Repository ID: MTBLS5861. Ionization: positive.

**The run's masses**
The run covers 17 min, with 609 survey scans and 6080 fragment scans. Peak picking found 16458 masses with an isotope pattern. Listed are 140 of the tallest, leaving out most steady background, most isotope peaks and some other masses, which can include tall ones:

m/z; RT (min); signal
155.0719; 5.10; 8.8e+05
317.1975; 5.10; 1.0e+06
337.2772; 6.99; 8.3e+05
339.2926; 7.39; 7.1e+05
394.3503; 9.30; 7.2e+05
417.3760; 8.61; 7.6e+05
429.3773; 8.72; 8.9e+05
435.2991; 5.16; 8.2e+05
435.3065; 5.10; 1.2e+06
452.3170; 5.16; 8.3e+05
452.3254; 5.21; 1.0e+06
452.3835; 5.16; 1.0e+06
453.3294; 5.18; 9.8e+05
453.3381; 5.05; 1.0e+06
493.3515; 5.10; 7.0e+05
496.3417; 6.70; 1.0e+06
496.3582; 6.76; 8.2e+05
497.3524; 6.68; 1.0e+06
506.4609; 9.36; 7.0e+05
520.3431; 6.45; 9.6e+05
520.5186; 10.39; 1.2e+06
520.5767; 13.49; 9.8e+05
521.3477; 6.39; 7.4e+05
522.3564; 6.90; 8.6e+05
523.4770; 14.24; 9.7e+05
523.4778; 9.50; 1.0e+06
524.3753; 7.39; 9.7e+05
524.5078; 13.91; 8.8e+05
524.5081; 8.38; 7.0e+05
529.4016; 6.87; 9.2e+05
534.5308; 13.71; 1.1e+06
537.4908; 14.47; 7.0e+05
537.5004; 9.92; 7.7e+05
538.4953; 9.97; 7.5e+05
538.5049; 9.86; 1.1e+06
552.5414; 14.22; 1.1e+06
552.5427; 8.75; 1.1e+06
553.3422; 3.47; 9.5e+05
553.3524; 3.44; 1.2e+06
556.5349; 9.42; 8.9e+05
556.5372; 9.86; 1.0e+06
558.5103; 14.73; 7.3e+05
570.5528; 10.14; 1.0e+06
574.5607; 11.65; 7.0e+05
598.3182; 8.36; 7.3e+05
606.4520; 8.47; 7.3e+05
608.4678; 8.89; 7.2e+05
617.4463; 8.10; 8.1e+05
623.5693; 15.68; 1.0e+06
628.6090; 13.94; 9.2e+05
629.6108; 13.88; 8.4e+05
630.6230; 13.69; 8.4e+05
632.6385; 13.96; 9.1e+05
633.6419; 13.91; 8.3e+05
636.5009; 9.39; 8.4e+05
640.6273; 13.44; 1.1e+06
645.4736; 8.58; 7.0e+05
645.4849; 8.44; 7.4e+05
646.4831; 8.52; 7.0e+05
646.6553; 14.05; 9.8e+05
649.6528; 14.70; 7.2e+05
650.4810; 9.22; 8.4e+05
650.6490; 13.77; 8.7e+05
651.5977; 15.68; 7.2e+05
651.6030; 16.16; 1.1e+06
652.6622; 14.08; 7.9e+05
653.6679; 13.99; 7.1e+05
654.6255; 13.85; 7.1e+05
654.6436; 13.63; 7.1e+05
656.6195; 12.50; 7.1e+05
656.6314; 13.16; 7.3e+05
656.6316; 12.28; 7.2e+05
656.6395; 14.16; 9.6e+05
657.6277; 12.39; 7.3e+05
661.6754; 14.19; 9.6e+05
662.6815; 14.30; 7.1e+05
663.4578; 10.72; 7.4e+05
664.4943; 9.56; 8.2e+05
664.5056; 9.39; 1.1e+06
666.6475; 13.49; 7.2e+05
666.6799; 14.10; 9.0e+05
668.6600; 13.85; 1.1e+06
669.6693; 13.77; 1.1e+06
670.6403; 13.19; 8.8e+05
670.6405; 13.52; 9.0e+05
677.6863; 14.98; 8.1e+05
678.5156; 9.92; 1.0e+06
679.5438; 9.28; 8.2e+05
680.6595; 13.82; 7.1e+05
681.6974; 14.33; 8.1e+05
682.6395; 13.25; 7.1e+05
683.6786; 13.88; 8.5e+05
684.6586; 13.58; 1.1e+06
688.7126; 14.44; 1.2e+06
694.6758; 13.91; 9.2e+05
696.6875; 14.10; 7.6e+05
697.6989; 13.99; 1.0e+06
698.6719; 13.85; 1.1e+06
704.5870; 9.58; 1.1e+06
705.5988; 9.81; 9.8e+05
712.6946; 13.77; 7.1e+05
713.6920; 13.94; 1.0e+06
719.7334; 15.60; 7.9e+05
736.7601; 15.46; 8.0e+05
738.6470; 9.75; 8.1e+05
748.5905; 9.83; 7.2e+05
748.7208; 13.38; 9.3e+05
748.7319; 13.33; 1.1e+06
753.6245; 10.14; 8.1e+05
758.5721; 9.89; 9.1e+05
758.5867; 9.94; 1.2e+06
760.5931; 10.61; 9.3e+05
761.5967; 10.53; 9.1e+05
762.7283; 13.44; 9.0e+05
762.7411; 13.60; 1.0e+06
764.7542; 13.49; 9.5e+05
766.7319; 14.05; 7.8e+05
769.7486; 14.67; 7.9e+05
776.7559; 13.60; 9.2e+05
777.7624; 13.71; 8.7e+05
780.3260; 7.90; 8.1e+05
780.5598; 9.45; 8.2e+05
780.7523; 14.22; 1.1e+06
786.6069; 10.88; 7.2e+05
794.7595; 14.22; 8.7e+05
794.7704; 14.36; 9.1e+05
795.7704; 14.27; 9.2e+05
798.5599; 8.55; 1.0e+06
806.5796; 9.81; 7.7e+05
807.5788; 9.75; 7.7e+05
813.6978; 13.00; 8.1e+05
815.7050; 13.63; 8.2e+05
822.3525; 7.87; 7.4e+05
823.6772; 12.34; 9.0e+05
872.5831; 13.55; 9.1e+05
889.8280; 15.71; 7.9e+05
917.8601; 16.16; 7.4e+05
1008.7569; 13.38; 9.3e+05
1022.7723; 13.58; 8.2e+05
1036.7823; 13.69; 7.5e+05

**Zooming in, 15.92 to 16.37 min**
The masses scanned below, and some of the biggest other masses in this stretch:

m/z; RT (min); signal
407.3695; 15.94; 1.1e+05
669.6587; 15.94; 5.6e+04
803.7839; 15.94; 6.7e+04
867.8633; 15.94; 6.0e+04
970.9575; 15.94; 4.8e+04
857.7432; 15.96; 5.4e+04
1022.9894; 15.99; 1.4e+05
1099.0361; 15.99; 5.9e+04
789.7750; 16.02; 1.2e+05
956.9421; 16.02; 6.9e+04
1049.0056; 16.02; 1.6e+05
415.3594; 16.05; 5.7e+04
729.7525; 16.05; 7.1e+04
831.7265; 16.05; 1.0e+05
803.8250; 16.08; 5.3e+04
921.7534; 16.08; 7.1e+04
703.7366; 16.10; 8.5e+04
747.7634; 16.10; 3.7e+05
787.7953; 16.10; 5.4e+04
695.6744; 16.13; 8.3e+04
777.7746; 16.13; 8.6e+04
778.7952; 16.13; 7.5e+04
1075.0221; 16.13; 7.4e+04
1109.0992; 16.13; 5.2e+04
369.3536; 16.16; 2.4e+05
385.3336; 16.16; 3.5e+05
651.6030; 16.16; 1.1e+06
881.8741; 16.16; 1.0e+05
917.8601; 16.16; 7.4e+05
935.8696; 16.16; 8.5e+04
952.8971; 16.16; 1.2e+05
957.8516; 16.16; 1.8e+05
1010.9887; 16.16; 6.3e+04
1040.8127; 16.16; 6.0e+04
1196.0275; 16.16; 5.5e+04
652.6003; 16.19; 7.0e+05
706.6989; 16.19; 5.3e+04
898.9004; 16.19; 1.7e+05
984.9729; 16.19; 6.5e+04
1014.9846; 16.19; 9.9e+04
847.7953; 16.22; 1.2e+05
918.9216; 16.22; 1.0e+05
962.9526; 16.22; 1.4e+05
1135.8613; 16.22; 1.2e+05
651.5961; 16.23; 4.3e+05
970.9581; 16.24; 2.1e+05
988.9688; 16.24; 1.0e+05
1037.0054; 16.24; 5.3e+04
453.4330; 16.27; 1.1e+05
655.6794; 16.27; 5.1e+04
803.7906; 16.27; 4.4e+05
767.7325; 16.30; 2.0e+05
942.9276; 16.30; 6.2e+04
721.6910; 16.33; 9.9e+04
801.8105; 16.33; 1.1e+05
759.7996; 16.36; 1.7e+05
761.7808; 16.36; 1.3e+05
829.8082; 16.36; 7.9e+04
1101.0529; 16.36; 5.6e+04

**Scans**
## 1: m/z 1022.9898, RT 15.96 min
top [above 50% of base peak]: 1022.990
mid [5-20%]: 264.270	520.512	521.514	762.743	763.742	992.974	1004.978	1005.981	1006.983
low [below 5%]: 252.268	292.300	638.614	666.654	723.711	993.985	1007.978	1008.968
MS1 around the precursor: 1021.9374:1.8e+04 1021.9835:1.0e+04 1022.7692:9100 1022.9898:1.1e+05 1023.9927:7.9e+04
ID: Precursor loses H2O to 1004.978, CH2O to 992.974. No confident formula. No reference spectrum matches.

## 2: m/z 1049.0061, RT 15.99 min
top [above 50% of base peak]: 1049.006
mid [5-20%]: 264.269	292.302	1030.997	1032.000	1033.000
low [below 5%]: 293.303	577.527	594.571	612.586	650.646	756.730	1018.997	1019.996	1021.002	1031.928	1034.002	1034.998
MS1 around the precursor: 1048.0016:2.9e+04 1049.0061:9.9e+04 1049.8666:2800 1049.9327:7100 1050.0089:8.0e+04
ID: Precursor loses H2O to 1030.997, CH2O to 1018.997. No confident formula. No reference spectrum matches.

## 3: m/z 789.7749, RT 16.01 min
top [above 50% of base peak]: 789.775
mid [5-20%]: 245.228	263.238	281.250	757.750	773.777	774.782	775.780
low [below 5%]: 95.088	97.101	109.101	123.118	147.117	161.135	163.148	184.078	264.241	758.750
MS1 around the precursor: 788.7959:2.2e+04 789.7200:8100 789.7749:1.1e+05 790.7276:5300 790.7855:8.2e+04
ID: Low-mass fragments fit 147.117 C11H15+, 123.118 C9H15+, 109.101 C8H13+, 97.101 C7H13+. No confident formula. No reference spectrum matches.

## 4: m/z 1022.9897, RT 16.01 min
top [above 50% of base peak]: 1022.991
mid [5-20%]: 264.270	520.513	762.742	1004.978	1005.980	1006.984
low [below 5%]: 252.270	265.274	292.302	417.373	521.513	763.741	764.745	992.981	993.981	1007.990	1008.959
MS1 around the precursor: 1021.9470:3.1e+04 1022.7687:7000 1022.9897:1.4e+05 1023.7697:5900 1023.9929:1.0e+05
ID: Precursor loses H2O to 1004.978, CH2O to 992.981. No confident formula. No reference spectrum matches.

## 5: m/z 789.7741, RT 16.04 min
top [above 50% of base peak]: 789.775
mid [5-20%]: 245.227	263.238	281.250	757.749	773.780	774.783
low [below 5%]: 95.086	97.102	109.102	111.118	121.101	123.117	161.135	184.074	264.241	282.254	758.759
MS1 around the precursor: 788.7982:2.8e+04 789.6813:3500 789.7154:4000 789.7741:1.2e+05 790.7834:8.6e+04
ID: Precursor loses CH4O to 757.749. Low-mass fragments fit 123.117 C9H15+, 121.101 C9H13+, 111.118 C8H15+, 109.102 C8H13+, 97.102 C7H13+, 95.086 C7H11+. No confident formula. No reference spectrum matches.

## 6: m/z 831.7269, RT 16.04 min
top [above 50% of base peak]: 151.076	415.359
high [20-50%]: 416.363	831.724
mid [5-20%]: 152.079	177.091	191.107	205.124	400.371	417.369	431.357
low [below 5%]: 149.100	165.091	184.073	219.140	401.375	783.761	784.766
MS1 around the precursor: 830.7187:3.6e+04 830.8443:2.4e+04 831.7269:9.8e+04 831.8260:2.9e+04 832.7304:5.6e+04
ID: Best ion formula, uncertain: C56H95O4+.
Assigned peaks: 151.076 = C9H11O2+; 165.091 = C10H13O2+; 177.091 = C11H13O2+; 191.107 = C12H15O2+; 205.124 = C13H17O2+; 219.140 = C14H19O2+; 415.359 = C28H47O2+; 831.724 = C56H95O4+ (precursor)

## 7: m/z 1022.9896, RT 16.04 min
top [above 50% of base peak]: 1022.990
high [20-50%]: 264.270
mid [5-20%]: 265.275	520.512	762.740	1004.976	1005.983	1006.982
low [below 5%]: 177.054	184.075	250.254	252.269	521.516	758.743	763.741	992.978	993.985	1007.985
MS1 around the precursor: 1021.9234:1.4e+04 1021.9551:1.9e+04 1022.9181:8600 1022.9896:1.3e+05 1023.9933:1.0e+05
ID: Precursor loses H2O to 1004.976, CH2O to 992.978. No confident formula. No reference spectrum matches.

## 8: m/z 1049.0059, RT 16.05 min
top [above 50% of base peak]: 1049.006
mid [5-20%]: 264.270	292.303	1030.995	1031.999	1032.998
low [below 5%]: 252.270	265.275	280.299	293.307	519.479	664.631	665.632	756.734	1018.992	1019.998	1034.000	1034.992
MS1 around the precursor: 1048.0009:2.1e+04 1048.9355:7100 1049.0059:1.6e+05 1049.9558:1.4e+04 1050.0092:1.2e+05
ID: Precursor loses H2O to 1030.995, CH2O to 1018.992. No confident formula. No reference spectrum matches.

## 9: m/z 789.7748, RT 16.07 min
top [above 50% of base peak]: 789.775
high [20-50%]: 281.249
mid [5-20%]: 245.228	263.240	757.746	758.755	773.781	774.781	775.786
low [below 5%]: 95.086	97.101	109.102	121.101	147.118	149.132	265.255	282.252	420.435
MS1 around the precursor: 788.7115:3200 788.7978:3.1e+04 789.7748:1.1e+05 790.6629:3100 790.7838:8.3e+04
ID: Precursor loses CH4O to 757.746. Low-mass fragments fit 147.118 C11H15+, 109.102 C8H13+, 97.101 C7H13+, 95.086 C7H11+. No confident formula. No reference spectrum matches.

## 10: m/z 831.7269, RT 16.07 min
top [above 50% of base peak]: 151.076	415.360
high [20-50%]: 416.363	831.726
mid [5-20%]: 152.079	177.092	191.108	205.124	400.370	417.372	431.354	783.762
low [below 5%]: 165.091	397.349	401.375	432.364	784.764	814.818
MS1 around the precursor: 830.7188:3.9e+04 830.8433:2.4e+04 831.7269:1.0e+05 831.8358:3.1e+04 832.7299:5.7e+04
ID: Best ion formula, uncertain: C56H95O4+.
Assigned peaks: 151.076 = C9H11O2+; 177.092 = C11H13O2+; 191.108 = C12H15O2+; 205.124 = C13H17O2+; 415.360 = C28H47O2+; 417.372 = C28H49O2+; 431.354 = C28H47O3+; 831.726 = C56H95O4+ (precursor)

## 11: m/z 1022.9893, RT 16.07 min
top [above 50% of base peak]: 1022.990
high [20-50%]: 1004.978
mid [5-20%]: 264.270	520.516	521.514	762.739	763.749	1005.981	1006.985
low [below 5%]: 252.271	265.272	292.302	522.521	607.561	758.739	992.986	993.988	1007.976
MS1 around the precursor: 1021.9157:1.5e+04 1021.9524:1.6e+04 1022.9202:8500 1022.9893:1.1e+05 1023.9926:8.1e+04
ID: Precursor loses H2O to 1004.978. No confident formula. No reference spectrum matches.

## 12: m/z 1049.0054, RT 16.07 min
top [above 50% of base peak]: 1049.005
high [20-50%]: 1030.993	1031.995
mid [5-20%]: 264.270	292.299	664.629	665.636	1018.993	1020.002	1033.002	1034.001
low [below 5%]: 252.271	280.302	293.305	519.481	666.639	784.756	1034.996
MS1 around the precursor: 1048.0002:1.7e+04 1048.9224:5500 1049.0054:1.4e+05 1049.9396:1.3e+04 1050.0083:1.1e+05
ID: Precursor loses H2O to 1030.993, CH2O to 1018.993. No confident formula. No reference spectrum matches.

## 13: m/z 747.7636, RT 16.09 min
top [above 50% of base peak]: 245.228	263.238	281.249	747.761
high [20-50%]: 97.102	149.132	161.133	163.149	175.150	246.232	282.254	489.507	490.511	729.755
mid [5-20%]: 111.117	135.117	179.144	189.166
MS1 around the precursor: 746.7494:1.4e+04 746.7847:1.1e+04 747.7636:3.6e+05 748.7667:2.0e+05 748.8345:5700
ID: Precursor ion composition C50H99O3+; no structure assigned.
Assigned peaks: 97.102 = C7H13+; 111.117 = C8H15+; 135.117 = C10H15+; 149.132 = C11H17+; 161.133 = C12H17+; 163.149 = C12H19+; 175.150 = C13H19+; 179.144 = C12H19O+; 189.166 = C14H21+; 245.228 = C18H29+; 263.238 = C18H31O+; 281.249 = C18H33O2+; 489.507 = C34H65O+; 729.755 = C50H97O2+ (H2O lost); 747.761 = C50H99O3+ (precursor)

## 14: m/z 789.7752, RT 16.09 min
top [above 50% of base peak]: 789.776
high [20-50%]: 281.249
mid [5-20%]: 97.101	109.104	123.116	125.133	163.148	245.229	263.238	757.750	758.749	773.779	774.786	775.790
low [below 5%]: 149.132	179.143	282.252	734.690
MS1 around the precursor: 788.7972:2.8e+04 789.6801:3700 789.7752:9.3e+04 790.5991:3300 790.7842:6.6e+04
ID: Precursor loses CH4O to 757.750. Low-mass fragments fit 125.133 C9H17+, 97.101 C7H13+. No confident formula. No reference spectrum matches.

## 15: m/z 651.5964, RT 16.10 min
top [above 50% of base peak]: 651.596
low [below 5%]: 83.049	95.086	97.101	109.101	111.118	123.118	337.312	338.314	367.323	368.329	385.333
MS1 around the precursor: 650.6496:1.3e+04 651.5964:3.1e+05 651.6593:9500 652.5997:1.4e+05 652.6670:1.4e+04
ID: Ranked ion formulas (unconfirmed): C41H79O5+ 0.89. The first would be C41H78O5 as [M+H]+. Assuming C41H79O5+: fragments: 385.333 C23H45O4+, 367.323 C23H43O3+, 337.312 C22H41O2+, 123.118 C9H15+, 111.118 C8H15+, 109.101 C8H13+, 97.101 C7H13+, 95.086 C7H11+, 83.049 C5H7O+. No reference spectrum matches.

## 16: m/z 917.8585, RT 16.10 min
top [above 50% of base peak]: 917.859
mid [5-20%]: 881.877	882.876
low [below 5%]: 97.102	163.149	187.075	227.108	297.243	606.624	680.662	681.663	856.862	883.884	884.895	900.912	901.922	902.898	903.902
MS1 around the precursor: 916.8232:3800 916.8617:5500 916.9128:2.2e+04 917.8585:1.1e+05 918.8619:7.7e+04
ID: Precursor loses HCl to 881.877. Low-mass fragments fit 163.149 C12H19+, 97.102 C7H13+. No confident formula. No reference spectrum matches.

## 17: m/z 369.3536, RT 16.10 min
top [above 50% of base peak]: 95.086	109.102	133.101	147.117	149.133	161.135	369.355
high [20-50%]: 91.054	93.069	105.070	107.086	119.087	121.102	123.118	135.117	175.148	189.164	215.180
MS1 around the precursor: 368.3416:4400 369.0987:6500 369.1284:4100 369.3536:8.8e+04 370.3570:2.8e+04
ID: C27H45+; most likely C27H48O2 as [M+H-2H2O]+. No structure assigned. Class: Steroids and steroid derivatives.
Chance of each structure for C27H48O2 [M+H-2H2O]+: 5-beta-cholestan-3-beta,6-beta-diol, CC(C)CCCC(C)C1CCC2C3CC(O)C4CC(O)CCC4(C)C3CCC12C, p=13%; CC(C)CCCC(C)C1CCC2C3CCC4CC(O)CC(O)C4(C)C3CCC12C, p=6%; 5beta-cholestane-3alpha,7alpha-diol, CC(C)CCCC(C)C1CCC2C3C(O)CC4CC(O)CCC4(C)C3CCC12C, p=5%; 5alpha-Hydroxycholesterol, CC(C)CCCC(C)C1CCC2C3CCC4(O)CC(O)CCC4(C)C3CCC12C, p=5%; other, p=71%
Assigned peaks: 91.054 = C7H7+; 93.069 = C7H9+; 95.086 = C7H11+; 105.070 = C8H9+; 107.086 = C8H11+; 109.102 = C8H13+; 119.087 = C9H11+; 121.102 = C9H13+; 133.101 = C10H13+; 135.117 = C10H15+; 147.117 = C11H15+; 149.133 = C11H17+; 175.148 = C13H19+ (C14H26 lost); 189.164 = C14H21+ (C13H24 lost); 215.180 = C16H23+ (C11H22 lost); 369.355 = C27H45+ (precursor)

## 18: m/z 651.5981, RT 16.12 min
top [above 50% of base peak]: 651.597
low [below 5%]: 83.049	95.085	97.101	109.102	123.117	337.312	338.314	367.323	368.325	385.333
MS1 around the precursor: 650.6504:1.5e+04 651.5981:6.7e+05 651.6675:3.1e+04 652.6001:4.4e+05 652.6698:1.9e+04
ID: Ranked ion formulas (unconfirmed): C41H79O5+ 0.76; C40H80N2O2P+ 0.09. The first would be C41H78O5 as [M+H]+. Assuming C41H79O5+: assigned product ions: 385.333 C23H45O4+, 367.323 C23H43O3+, 337.312 C22H41O2+, 123.117 C9H15+, 109.102 C8H13+, 97.101 C7H13+, 95.085 C7H11+, 83.049 C5H7O+. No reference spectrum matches.

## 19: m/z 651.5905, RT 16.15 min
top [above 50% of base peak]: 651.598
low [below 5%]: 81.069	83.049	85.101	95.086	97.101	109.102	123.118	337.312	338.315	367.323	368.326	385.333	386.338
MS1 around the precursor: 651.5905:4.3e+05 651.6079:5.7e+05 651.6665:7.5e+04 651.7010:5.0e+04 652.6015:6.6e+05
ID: Low-mass fragments fit 123.118 C9H15+, 109.102 C8H13+, 97.101 C7H13+, 95.086 C7H11+, 85.101 C6H13+. No confident formula. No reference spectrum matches. The spectrum may be mixed.

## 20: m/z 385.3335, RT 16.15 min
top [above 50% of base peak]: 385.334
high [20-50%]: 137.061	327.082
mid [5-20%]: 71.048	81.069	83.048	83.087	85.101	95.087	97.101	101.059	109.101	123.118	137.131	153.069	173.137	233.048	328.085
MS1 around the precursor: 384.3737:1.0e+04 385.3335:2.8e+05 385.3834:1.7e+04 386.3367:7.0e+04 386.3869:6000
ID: Best ion formula, uncertain: C23H45O4+. The call may need more than this one scan.

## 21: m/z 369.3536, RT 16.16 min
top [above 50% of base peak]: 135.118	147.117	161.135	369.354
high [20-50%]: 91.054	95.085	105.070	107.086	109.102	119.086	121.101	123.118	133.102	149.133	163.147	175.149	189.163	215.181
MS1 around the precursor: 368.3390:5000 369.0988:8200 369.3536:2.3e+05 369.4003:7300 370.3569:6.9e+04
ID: Composition C27H45+; not identified further. Class: Steroids and steroid derivatives.
Assigned peaks: 91.054 = C7H7+; 95.085 = C7H11+; 105.070 = C8H9+; 107.086 = C8H11+; 109.102 = C8H13+; 119.086 = C9H11+; 121.101 = C9H13+; 123.118 = C9H15+; 133.102 = C10H13+; 135.118 = C10H15+; 147.117 = C11H15+; 149.133 = C11H17+; 175.149 = C13H19+ (C14H26 lost); 189.163 = C14H21+ (C13H24 lost); 215.181 = C16H23+ (C11H22 lost); 369.354 = C27H45+ (precursor)

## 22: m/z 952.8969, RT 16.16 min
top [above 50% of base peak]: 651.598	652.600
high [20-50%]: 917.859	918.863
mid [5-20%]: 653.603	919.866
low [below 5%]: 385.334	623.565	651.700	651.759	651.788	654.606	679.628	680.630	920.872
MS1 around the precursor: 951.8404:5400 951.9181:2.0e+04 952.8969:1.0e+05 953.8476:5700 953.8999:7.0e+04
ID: Best ion formula, uncertain: C59H118NO7+.
Assigned peaks: 651.598 = C41H79O5+; 917.859 = C59H113O6+ (H2O + NH3 lost)

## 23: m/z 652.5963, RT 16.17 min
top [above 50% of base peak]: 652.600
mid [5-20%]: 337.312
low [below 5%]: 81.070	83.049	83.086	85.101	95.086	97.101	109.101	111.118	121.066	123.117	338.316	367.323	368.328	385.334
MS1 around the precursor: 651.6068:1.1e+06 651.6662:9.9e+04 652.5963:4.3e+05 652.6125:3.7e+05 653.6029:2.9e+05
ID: Low-mass fragments fit 123.117 C9H15+, 121.066 C8H9O+, 111.118 C8H15+, 109.101 C8H13+, 97.101 C7H13+, 95.086 C7H11+, 85.101 C6H13+, 83.086 C6H11+, 81.070 C6H9+. No confident formula. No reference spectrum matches. The spectrum may be mixed.

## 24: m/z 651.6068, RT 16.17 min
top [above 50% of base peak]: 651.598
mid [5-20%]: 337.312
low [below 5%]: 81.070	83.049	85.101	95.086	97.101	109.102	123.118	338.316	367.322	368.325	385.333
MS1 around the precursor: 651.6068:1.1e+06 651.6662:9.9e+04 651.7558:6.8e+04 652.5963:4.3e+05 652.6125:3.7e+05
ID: Low-mass fragments fit 123.118 C9H15+, 109.102 C8H13+, 97.101 C7H13+, 95.086 C7H11+, 85.101 C6H13+, 81.070 C6H9+. No confident formula. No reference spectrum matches.

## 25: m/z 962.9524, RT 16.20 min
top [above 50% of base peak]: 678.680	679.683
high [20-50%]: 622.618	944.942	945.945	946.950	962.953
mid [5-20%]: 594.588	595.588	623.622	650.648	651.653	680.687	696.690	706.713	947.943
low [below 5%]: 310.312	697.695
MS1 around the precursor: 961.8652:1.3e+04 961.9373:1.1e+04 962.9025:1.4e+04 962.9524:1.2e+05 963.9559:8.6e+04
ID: Best ion formula, uncertain: C62H124NO5+.
Assigned peaks: 594.588 = C38H76NO3+; 622.618 = C40H80NO3+; 650.648 = C42H84NO3+; 678.680 = C44H88NO3+; 696.690 = C44H90NO4+; 706.713 = C46H92NO3+; 944.942 = C62H122NO4+ (H2O lost); 962.953 = C62H124NO5+ (precursor)

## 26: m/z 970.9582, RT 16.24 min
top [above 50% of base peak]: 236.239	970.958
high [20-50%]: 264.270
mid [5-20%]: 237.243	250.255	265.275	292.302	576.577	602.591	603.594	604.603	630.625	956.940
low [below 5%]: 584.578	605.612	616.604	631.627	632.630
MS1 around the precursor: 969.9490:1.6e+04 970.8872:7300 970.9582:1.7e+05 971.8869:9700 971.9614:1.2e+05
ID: Best ion formula, uncertain: C64H124NO4+. Another ion of the same compound would help confirm this.
Assigned peaks: 236.239 = C16H30N+; 250.255 = C17H32N+; 264.270 = C18H34N+; 292.302 = C20H38N+; 576.577 = C38H74NO2+; 602.591 = C40H76NO2+; 604.603 = C40H78NO2+; 616.604 = C41H78NO2+; 630.625 = C42H80NO2+; 956.940 = C63H122NO4+ (CH2 lost); 970.958 = C64H124NO4+ (precursor)

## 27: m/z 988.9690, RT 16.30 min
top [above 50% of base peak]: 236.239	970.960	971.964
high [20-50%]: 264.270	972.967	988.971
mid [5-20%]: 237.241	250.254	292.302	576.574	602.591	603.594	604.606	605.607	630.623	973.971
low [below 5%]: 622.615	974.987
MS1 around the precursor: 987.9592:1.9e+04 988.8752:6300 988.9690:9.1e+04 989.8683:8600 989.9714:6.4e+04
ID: C64H126NO5+; most likely C64H125NO5 as [M+H]+. No structure assigned.
Chance of each structure for C64H125NO5 [M+H]+: CCCCCCCCCCCCCCCCCCCCCCCC(O)C(CO)NC(=O)CCCCCC=CCCCCCCCCOC(=O)CCCCCCCCCCCCCCCCCCCCC, p=14%; CCCCCCCCCCCCCCCCCCCCCCCCCCC(O)C(CO)NC(=O)CCCCCCC=CCCCCOC(=O)CCCCCCCCCCCCCCCCCCCCC, p=12%; CCCCCCCCCCCCCCCCCCCCCCCCC(O)C(CO)NC(=O)CCCCCCCC=CCCCCCOC(=O)CCCCCCCCCCCCCCCCCCCCC, p=10%; CCCCCCCCCCCCCCCCCCCCCCCCCC(O)C(CO)NC(=O)CCCCCCCC=CCCCCOC(=O)CCCCCCCCCCCCCCCCCCCCC, p=9%; CCCCCCCCCCCCCCCCCCCCCCCCCCCC(O)C(CO)NC(=O)CCCC=CCCCCCCOC(=O)CCCCCCCCCCCCCCCCCCCCC, p=5%; other, p=50%
Assigned peaks: 236.239 = C16H30N+; 250.254 = C17H32N+; 264.270 = C18H34N+; 292.302 = C20H38N+; 576.574 = C38H74NO2+; 602.591 = C40H76NO2+; 604.606 = C40H78NO2+; 630.623 = C42H80NO2+; 970.960 = C64H124NO4+ (H2O lost); 988.971 = C64H126NO5+ (precursor)

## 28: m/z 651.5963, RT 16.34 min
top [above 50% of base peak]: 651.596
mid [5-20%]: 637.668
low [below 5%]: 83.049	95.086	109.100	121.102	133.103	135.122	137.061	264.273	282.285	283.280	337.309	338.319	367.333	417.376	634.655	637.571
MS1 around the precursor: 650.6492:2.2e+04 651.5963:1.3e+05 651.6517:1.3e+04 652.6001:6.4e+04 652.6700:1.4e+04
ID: Low-mass fragments fit 121.102 C9H13+, 95.086 C7H11+. No confident formula. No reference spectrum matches.

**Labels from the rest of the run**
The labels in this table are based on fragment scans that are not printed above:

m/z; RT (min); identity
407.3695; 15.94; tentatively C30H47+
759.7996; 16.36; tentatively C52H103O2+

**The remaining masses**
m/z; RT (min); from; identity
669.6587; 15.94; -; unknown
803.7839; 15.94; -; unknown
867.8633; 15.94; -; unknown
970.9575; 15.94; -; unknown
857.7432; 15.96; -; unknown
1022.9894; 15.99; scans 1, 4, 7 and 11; unknown
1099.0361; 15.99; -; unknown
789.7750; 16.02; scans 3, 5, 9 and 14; unknown
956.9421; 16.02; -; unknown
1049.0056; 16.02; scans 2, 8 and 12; unknown
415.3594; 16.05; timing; probably an in-source fragment of the molecule that gives 831.7265 (tentatively C56H95O4+)
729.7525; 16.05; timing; probably an in-source fragment of the molecule that gives 747.7634 (C50H99O3+)
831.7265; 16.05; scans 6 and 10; tentatively C56H95O4+
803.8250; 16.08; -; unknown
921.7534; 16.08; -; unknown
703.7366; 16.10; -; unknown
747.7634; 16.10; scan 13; C50H99O3+
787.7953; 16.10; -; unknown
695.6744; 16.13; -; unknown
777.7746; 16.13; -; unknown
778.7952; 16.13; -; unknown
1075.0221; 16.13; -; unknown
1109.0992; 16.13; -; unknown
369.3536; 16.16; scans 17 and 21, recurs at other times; probably C27H48O2 [M+H-2H2O]+ (perhaps background, or a peak's tail)
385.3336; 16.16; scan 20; tentatively C23H45O4+
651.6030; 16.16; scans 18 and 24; unknown
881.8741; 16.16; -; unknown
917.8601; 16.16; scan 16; unknown
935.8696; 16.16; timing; probably [M+H]+ of the molecule that gives 952.8971 (tentatively C59H114O7)
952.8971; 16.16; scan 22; tentatively C59H118NO7+, which with 935.8696 and 957.8516 fits [M+NH4]+ of C59H114O7
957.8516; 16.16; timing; probably [M+Na]+ of the molecule that gives 952.8971 (tentatively C59H114O7)
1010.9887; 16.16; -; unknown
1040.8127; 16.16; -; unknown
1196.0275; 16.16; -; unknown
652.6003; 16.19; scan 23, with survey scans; probably an isotope peak of 651.6030
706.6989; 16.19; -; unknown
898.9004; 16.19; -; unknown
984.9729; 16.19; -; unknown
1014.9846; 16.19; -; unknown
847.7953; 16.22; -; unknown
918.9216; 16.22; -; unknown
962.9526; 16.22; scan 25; tentatively C62H124NO5+
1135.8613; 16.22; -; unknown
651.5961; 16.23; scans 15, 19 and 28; unknown
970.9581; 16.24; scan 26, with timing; probably [M+H-H2O]+ of the molecule that gives 988.9688 (C64H125NO5)
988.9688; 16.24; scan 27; probably C64H125NO5 [M+H]+
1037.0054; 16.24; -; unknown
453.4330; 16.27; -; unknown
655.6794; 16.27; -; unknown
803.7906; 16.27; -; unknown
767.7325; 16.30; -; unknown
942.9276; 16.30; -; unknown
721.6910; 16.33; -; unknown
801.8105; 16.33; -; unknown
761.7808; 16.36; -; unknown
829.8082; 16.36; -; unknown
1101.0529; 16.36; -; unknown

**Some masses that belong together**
- At 16.16 min, 3 masses probably come from one molecule, C59H114O7: 952.8971 [M+NH4]+, 935.8696 [M+H]+ and 957.8516 [M+Na]+.
- At 16.24 min, 2 masses probably come from one molecule, C64H125NO5: 988.9688 [M+H]+ and 970.9581 [M+H-H2O]+.